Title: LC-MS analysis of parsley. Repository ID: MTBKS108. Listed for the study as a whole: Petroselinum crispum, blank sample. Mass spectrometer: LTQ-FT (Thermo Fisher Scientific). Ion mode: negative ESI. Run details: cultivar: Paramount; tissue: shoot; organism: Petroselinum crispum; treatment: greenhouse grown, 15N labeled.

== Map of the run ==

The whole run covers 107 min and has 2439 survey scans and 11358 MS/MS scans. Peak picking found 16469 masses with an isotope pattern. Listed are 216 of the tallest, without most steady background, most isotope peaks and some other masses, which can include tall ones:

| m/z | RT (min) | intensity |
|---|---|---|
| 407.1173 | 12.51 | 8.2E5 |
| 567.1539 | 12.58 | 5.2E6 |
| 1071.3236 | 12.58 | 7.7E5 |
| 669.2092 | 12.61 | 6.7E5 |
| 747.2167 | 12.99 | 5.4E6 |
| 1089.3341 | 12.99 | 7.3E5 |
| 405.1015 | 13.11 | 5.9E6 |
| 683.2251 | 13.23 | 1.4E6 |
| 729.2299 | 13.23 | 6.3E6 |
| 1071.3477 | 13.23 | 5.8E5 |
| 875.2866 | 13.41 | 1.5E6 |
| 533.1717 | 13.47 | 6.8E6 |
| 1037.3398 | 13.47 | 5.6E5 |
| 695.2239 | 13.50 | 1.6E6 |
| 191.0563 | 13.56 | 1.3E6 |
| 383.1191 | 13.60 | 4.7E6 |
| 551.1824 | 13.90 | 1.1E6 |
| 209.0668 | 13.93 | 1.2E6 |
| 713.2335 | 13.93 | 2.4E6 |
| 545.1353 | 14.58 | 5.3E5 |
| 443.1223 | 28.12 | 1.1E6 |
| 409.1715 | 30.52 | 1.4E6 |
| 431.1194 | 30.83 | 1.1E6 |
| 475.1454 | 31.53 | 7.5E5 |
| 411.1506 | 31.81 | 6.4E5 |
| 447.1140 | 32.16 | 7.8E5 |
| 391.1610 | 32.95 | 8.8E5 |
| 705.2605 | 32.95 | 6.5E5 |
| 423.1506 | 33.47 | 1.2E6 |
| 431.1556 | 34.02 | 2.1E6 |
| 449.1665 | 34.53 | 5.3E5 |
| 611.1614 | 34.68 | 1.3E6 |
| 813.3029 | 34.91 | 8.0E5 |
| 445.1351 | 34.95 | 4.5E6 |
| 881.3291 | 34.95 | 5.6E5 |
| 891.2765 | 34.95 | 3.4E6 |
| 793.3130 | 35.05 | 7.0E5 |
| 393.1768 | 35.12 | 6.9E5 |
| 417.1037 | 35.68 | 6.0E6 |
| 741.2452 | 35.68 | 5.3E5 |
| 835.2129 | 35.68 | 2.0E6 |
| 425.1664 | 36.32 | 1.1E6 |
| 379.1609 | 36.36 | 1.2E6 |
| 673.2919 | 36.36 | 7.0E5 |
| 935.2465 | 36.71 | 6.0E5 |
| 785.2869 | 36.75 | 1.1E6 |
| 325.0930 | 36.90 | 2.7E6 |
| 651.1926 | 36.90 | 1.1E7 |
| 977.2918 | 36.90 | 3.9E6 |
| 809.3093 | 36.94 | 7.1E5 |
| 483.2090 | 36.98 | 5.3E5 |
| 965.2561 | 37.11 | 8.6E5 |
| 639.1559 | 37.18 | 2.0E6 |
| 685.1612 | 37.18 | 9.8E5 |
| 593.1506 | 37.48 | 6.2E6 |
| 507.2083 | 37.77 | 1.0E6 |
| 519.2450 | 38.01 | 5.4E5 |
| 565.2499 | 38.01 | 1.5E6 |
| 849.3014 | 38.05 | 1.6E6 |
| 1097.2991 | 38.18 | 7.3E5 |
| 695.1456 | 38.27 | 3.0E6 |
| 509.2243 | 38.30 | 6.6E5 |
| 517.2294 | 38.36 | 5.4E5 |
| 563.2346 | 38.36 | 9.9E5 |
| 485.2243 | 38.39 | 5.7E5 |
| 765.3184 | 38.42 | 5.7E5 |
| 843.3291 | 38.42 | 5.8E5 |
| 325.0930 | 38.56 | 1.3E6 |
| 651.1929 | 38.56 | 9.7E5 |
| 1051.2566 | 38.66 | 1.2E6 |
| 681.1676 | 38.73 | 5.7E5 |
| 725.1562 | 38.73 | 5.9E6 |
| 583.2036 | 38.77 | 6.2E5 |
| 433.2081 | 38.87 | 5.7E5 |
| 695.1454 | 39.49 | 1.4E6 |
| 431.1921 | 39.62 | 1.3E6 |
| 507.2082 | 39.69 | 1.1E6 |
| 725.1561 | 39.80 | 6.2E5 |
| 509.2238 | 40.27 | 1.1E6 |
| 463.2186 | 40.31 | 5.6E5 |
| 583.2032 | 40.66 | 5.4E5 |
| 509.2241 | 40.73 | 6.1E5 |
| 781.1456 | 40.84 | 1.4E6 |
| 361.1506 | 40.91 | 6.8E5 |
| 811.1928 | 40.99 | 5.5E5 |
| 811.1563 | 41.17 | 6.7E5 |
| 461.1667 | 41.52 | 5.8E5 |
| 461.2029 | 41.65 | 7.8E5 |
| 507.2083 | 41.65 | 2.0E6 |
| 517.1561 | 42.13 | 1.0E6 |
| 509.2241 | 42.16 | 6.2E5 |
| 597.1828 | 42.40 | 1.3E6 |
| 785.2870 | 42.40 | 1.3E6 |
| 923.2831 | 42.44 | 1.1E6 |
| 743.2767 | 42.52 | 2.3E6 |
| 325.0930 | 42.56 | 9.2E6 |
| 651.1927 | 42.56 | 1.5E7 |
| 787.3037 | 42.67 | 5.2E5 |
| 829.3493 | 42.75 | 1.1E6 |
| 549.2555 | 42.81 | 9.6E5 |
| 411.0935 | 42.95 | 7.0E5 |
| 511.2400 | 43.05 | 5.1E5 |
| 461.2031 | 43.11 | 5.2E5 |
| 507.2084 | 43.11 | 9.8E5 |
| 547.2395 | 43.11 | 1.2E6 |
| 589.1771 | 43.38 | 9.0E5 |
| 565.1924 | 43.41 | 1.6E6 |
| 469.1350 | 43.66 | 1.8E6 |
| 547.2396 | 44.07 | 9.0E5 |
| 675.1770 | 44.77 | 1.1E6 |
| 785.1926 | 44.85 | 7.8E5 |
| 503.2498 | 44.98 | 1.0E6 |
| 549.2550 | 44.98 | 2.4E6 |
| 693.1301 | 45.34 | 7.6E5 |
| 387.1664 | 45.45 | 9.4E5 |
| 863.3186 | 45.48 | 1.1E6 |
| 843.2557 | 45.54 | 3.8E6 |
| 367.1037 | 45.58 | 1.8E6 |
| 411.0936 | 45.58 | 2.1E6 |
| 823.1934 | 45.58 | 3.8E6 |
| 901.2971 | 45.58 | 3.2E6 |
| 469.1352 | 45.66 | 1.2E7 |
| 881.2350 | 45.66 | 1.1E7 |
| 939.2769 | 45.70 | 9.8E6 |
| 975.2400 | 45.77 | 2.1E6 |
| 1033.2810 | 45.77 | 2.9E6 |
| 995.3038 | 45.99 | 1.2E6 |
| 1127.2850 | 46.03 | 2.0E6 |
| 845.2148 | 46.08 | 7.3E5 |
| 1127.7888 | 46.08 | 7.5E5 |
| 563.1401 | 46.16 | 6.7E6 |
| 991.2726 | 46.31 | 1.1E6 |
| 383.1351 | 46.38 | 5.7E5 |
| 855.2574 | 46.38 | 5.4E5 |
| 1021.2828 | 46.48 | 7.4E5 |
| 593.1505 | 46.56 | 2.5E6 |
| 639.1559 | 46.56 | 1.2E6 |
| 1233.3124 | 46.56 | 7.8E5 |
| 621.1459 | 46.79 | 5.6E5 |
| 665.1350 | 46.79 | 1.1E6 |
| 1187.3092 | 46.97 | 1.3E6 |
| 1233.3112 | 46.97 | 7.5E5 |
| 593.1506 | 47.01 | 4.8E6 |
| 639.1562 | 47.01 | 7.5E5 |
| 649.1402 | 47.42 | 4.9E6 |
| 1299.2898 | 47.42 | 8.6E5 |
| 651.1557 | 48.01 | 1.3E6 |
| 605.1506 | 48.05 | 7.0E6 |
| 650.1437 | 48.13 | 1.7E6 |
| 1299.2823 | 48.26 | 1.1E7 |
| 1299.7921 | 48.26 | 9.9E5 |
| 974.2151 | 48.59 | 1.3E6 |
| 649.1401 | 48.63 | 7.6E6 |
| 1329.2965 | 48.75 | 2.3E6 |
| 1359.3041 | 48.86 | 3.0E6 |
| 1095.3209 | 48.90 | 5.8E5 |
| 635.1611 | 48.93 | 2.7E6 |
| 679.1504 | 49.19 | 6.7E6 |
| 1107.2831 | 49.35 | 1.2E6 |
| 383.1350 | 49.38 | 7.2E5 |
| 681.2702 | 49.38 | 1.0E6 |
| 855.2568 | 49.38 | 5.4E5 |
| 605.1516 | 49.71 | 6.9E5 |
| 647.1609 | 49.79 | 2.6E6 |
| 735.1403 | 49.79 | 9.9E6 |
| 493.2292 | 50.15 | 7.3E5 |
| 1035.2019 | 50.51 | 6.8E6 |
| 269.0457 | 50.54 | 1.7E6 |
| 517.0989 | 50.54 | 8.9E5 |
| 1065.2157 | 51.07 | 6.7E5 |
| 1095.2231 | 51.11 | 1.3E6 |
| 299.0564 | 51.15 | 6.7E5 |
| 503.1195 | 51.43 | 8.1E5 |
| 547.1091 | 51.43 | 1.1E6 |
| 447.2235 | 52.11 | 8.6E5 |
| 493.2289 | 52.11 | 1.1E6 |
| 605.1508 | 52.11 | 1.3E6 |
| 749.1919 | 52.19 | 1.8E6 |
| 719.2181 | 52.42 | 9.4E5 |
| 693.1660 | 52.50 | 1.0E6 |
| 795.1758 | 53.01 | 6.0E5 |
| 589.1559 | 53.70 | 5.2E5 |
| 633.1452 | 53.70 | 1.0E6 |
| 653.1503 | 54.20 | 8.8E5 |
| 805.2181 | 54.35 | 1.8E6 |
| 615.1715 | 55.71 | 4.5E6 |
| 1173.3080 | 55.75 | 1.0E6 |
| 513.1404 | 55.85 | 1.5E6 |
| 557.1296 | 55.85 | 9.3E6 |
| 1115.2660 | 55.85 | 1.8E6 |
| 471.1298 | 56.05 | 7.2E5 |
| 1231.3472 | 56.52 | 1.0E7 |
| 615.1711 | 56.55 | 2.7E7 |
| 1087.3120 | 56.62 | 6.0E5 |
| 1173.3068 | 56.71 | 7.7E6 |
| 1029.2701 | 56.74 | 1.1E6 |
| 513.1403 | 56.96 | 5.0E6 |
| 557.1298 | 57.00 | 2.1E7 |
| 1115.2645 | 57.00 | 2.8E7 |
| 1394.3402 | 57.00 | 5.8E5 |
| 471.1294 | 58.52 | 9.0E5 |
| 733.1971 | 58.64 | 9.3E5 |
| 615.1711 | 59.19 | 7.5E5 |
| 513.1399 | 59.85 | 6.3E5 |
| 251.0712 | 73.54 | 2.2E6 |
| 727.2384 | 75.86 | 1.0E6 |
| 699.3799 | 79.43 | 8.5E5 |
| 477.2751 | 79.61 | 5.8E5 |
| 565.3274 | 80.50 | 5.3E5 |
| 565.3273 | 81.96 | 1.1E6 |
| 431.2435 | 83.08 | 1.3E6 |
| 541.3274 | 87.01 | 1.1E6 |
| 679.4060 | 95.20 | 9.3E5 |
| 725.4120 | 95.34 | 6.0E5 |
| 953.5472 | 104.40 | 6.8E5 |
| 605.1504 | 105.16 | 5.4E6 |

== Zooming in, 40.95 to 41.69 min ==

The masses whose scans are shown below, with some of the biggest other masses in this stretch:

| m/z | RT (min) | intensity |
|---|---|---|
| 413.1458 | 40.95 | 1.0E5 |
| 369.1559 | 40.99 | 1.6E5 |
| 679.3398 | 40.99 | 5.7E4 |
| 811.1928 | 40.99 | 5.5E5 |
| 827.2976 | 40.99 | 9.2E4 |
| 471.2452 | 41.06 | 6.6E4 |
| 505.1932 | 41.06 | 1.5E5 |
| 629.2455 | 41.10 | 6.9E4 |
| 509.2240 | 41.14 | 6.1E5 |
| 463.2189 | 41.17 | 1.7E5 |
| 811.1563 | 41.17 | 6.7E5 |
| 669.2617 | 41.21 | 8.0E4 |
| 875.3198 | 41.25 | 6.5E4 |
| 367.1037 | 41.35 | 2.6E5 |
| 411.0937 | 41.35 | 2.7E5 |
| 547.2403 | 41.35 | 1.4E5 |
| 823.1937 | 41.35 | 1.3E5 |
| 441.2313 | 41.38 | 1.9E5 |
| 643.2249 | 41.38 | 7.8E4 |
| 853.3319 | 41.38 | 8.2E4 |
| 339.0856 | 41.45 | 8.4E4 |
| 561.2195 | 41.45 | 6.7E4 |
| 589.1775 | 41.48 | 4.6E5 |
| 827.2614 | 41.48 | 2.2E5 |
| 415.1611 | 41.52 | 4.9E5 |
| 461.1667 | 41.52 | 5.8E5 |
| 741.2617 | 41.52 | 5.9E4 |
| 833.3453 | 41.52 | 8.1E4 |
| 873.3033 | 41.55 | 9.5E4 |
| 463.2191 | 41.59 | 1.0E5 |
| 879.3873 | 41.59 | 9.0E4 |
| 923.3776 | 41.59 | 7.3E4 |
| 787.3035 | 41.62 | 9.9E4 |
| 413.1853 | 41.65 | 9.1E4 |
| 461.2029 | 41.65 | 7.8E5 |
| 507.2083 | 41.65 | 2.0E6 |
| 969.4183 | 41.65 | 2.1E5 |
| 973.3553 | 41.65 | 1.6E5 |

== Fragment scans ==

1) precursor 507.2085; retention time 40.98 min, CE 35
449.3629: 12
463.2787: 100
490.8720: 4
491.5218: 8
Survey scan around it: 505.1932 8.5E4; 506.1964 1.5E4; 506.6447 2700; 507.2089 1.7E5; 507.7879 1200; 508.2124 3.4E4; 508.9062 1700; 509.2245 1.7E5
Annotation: Best ion formula, uncertain: C22H35O13-. Another ion of the same compound would help confirm this. Much of the strong signal is not assigned to this ion.

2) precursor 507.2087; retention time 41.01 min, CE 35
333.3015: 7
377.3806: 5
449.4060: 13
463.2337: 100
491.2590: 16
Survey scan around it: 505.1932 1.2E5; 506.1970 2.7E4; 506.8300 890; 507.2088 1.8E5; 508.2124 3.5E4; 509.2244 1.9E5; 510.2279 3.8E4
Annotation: Best ion formula, uncertain: C22H35O13-. Another ion of the same compound would help confirm this. Much of the strong signal is not assigned to this ion.

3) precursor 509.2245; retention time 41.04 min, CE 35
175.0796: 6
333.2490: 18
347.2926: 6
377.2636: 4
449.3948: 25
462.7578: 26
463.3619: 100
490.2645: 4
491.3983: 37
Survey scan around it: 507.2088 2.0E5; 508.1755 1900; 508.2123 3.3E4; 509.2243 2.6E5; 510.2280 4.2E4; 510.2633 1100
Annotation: Best ion formula, uncertain: C22H37O13-. This scan alone may not settle the call. Much of the strong signal is not assigned to this ion.

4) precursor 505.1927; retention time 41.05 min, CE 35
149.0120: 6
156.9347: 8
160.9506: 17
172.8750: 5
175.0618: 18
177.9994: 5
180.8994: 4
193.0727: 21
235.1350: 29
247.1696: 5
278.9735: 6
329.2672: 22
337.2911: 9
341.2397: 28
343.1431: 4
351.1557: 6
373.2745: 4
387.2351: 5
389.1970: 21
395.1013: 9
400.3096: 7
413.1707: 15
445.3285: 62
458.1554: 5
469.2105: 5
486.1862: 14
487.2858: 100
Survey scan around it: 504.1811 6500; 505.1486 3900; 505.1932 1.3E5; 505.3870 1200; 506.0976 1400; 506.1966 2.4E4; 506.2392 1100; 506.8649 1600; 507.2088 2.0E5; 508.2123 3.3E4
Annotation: Best ion formula, uncertain: C22H33O13-. Much of the strong signal is not assigned to this ion.

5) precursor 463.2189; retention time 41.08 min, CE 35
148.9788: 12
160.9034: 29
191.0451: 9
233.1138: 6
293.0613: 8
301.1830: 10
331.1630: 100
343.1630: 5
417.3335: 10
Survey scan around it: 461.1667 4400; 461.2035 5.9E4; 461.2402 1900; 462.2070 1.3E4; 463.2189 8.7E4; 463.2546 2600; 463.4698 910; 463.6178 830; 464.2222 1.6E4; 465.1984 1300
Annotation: Best ion formula, uncertain: C21H35O11-. This scan alone may not settle the call.

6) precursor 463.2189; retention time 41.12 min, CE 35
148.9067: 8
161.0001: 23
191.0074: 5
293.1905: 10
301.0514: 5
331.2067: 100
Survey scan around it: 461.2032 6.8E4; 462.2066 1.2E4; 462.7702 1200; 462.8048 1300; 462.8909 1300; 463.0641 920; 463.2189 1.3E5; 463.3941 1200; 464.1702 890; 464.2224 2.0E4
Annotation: Best ion formula, uncertain: C21H35O11-. This scan alone may not settle the call. Much of the strong signal is not assigned to this ion.

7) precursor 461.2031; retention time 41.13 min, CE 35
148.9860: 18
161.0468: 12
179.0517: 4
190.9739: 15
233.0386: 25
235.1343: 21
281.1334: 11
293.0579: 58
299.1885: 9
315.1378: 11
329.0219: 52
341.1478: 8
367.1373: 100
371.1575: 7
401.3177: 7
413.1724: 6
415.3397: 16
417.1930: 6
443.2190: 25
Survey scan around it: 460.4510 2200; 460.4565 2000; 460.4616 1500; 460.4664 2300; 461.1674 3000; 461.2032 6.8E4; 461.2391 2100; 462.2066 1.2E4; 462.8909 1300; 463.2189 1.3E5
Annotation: Best ion formula, uncertain: C21H33O11-. This scan alone may not settle the call. Much of the strong signal is not assigned to this ion.

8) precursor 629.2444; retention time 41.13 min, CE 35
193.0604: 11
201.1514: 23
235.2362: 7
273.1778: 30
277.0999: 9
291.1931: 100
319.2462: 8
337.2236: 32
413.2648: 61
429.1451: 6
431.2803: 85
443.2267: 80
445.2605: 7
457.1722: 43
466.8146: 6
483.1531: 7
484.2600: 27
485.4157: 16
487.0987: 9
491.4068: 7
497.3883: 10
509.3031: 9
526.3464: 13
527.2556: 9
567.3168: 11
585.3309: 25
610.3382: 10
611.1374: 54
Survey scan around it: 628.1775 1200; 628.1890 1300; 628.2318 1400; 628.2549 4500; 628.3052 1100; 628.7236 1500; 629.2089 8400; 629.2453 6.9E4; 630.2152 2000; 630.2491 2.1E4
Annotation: Best ion formula, uncertain: C29H41O15-. This scan alone may not settle the call. Much of the strong signal is not assigned to this ion.

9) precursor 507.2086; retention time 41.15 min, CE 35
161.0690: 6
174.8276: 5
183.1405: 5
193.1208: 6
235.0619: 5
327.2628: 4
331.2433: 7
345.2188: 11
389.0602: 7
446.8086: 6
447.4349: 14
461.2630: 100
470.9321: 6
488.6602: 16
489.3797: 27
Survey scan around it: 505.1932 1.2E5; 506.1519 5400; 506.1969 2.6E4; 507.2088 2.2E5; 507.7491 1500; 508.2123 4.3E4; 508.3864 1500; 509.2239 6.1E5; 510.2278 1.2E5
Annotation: Best ion formula, uncertain: C22H35O13-. Another ion of the same compound would help confirm this. Much of the strong signal is not assigned to this ion.

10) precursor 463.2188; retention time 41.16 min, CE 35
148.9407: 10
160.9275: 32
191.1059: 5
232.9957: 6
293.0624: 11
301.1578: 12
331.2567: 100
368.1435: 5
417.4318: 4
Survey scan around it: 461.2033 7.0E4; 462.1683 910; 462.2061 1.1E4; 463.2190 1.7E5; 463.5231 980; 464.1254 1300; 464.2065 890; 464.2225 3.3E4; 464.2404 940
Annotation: Best ion formula, uncertain: C21H35O11-. This scan alone may not settle the call. Much of the strong signal is not assigned to this ion.

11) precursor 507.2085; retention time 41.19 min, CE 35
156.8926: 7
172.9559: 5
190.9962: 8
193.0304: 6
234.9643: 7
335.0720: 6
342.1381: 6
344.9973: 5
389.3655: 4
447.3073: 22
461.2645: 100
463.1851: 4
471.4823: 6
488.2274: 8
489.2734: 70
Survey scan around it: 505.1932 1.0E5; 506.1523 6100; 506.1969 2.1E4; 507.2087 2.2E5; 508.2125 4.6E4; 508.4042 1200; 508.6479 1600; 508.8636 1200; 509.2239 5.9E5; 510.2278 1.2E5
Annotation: Best ion formula, uncertain: C22H35O13-. Another ion of the same compound would help confirm this. Much of the strong signal is not assigned to this ion.

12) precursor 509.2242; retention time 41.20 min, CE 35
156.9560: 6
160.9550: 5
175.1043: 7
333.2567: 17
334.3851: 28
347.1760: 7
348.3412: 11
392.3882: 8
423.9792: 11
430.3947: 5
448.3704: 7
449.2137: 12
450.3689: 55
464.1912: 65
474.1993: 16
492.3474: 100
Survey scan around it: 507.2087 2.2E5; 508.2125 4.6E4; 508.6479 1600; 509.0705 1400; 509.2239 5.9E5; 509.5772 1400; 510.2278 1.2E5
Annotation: Best ion formula, uncertain: C22H37O13-. This scan alone may not settle the call. Much of the strong signal is not assigned to this ion.

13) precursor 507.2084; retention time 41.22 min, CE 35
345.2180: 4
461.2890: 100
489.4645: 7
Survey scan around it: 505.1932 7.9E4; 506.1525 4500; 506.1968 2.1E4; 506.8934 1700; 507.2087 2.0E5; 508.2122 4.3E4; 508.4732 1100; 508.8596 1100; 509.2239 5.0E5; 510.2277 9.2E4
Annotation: Best ion formula, uncertain: C22H35O13-. This scan alone may not settle the call. Much of the strong signal is not assigned to this ion.

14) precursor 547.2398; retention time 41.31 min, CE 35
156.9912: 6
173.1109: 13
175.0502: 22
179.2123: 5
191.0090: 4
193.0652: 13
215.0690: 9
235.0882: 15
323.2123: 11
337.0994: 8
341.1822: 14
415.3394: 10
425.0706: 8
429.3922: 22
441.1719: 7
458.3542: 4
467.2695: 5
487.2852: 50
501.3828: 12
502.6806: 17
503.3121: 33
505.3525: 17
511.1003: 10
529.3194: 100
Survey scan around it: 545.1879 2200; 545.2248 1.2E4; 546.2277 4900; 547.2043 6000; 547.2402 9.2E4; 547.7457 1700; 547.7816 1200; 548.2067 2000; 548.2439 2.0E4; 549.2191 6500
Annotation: Best ion formula, uncertain: C25H39O13-. This scan alone may not settle the call. Much of the strong signal is not assigned to this ion.

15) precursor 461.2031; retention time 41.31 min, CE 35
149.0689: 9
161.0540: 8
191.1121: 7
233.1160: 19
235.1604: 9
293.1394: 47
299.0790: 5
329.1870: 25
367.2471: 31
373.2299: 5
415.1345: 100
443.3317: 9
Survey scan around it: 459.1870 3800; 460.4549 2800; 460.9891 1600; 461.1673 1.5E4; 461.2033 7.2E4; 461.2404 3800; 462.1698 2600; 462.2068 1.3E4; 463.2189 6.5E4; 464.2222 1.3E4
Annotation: Best ion formula, uncertain: C21H33O11-. This scan alone may not settle the call. Much of the strong signal is not assigned to this ion.

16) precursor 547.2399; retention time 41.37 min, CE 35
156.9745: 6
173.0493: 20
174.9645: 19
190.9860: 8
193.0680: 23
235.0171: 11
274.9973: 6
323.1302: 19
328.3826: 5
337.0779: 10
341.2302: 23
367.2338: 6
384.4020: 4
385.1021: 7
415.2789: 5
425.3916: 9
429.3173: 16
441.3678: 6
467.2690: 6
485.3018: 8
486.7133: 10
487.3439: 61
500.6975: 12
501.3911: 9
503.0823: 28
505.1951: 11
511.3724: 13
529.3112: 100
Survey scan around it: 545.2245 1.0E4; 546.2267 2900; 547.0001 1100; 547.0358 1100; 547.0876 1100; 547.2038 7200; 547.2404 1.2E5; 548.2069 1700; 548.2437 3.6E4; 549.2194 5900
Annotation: Best ion formula, uncertain: C25H39O13-. This scan alone may not settle the call. Much of the strong signal is not assigned to this ion.

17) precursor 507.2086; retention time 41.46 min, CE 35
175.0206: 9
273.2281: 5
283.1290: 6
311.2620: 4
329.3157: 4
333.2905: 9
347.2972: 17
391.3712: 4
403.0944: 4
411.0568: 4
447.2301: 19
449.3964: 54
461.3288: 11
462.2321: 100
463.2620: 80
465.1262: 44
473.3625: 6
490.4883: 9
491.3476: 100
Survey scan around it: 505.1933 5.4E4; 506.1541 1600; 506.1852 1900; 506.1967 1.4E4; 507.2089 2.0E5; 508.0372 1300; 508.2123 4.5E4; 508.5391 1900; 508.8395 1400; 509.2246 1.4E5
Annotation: Best ion formula, uncertain: C22H35O13-. This scan alone may not settle the call. Much of the strong signal is not assigned to this ion.

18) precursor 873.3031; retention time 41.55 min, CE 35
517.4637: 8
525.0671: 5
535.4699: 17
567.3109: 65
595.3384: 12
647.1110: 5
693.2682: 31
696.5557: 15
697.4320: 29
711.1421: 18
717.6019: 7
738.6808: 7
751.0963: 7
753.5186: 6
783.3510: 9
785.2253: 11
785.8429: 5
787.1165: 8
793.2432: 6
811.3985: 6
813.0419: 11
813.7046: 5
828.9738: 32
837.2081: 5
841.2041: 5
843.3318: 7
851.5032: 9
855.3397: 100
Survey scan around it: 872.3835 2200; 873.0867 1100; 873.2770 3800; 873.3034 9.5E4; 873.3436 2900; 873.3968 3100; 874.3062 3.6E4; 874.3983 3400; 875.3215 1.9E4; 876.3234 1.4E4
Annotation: Best ion formula, uncertain: C39H53O22-. Much of the strong signal is not assigned to this ion.

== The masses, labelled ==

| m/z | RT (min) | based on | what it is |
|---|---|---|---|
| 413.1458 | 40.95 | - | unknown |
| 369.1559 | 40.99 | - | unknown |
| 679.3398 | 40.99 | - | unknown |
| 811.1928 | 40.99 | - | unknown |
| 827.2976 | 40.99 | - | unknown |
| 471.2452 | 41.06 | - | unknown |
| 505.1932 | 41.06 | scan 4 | tentatively C22H33O13- (the spectrum may be mixed) |
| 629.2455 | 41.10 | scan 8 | tentatively C29H41O15- (the spectrum may be mixed) |
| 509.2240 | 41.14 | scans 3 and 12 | tentatively C22H37O13- (the spectrum may be mixed) |
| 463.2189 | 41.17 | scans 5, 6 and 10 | tentatively C21H35O11- |
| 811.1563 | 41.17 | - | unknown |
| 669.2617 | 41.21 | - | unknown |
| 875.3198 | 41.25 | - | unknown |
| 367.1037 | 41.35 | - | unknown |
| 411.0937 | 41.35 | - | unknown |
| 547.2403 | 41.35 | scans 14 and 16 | tentatively C25H39O13- (the spectrum may be mixed) |
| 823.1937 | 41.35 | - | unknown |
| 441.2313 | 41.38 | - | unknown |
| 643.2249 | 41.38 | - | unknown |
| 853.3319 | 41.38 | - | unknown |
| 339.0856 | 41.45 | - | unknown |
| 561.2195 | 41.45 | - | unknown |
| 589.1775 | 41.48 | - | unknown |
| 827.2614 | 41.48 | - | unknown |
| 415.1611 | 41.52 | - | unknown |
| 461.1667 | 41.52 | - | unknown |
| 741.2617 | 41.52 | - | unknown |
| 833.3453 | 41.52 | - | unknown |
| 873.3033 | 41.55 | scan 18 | tentatively C39H53O22- (the spectrum may be mixed) |
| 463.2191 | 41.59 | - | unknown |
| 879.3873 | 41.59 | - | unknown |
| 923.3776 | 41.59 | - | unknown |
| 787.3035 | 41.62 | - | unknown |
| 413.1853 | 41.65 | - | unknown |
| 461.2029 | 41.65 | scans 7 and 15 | tentatively C21H33O11- (the spectrum may be mixed) |
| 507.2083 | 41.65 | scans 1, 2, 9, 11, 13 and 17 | tentatively C22H35O13- (the spectrum may be mixed) |
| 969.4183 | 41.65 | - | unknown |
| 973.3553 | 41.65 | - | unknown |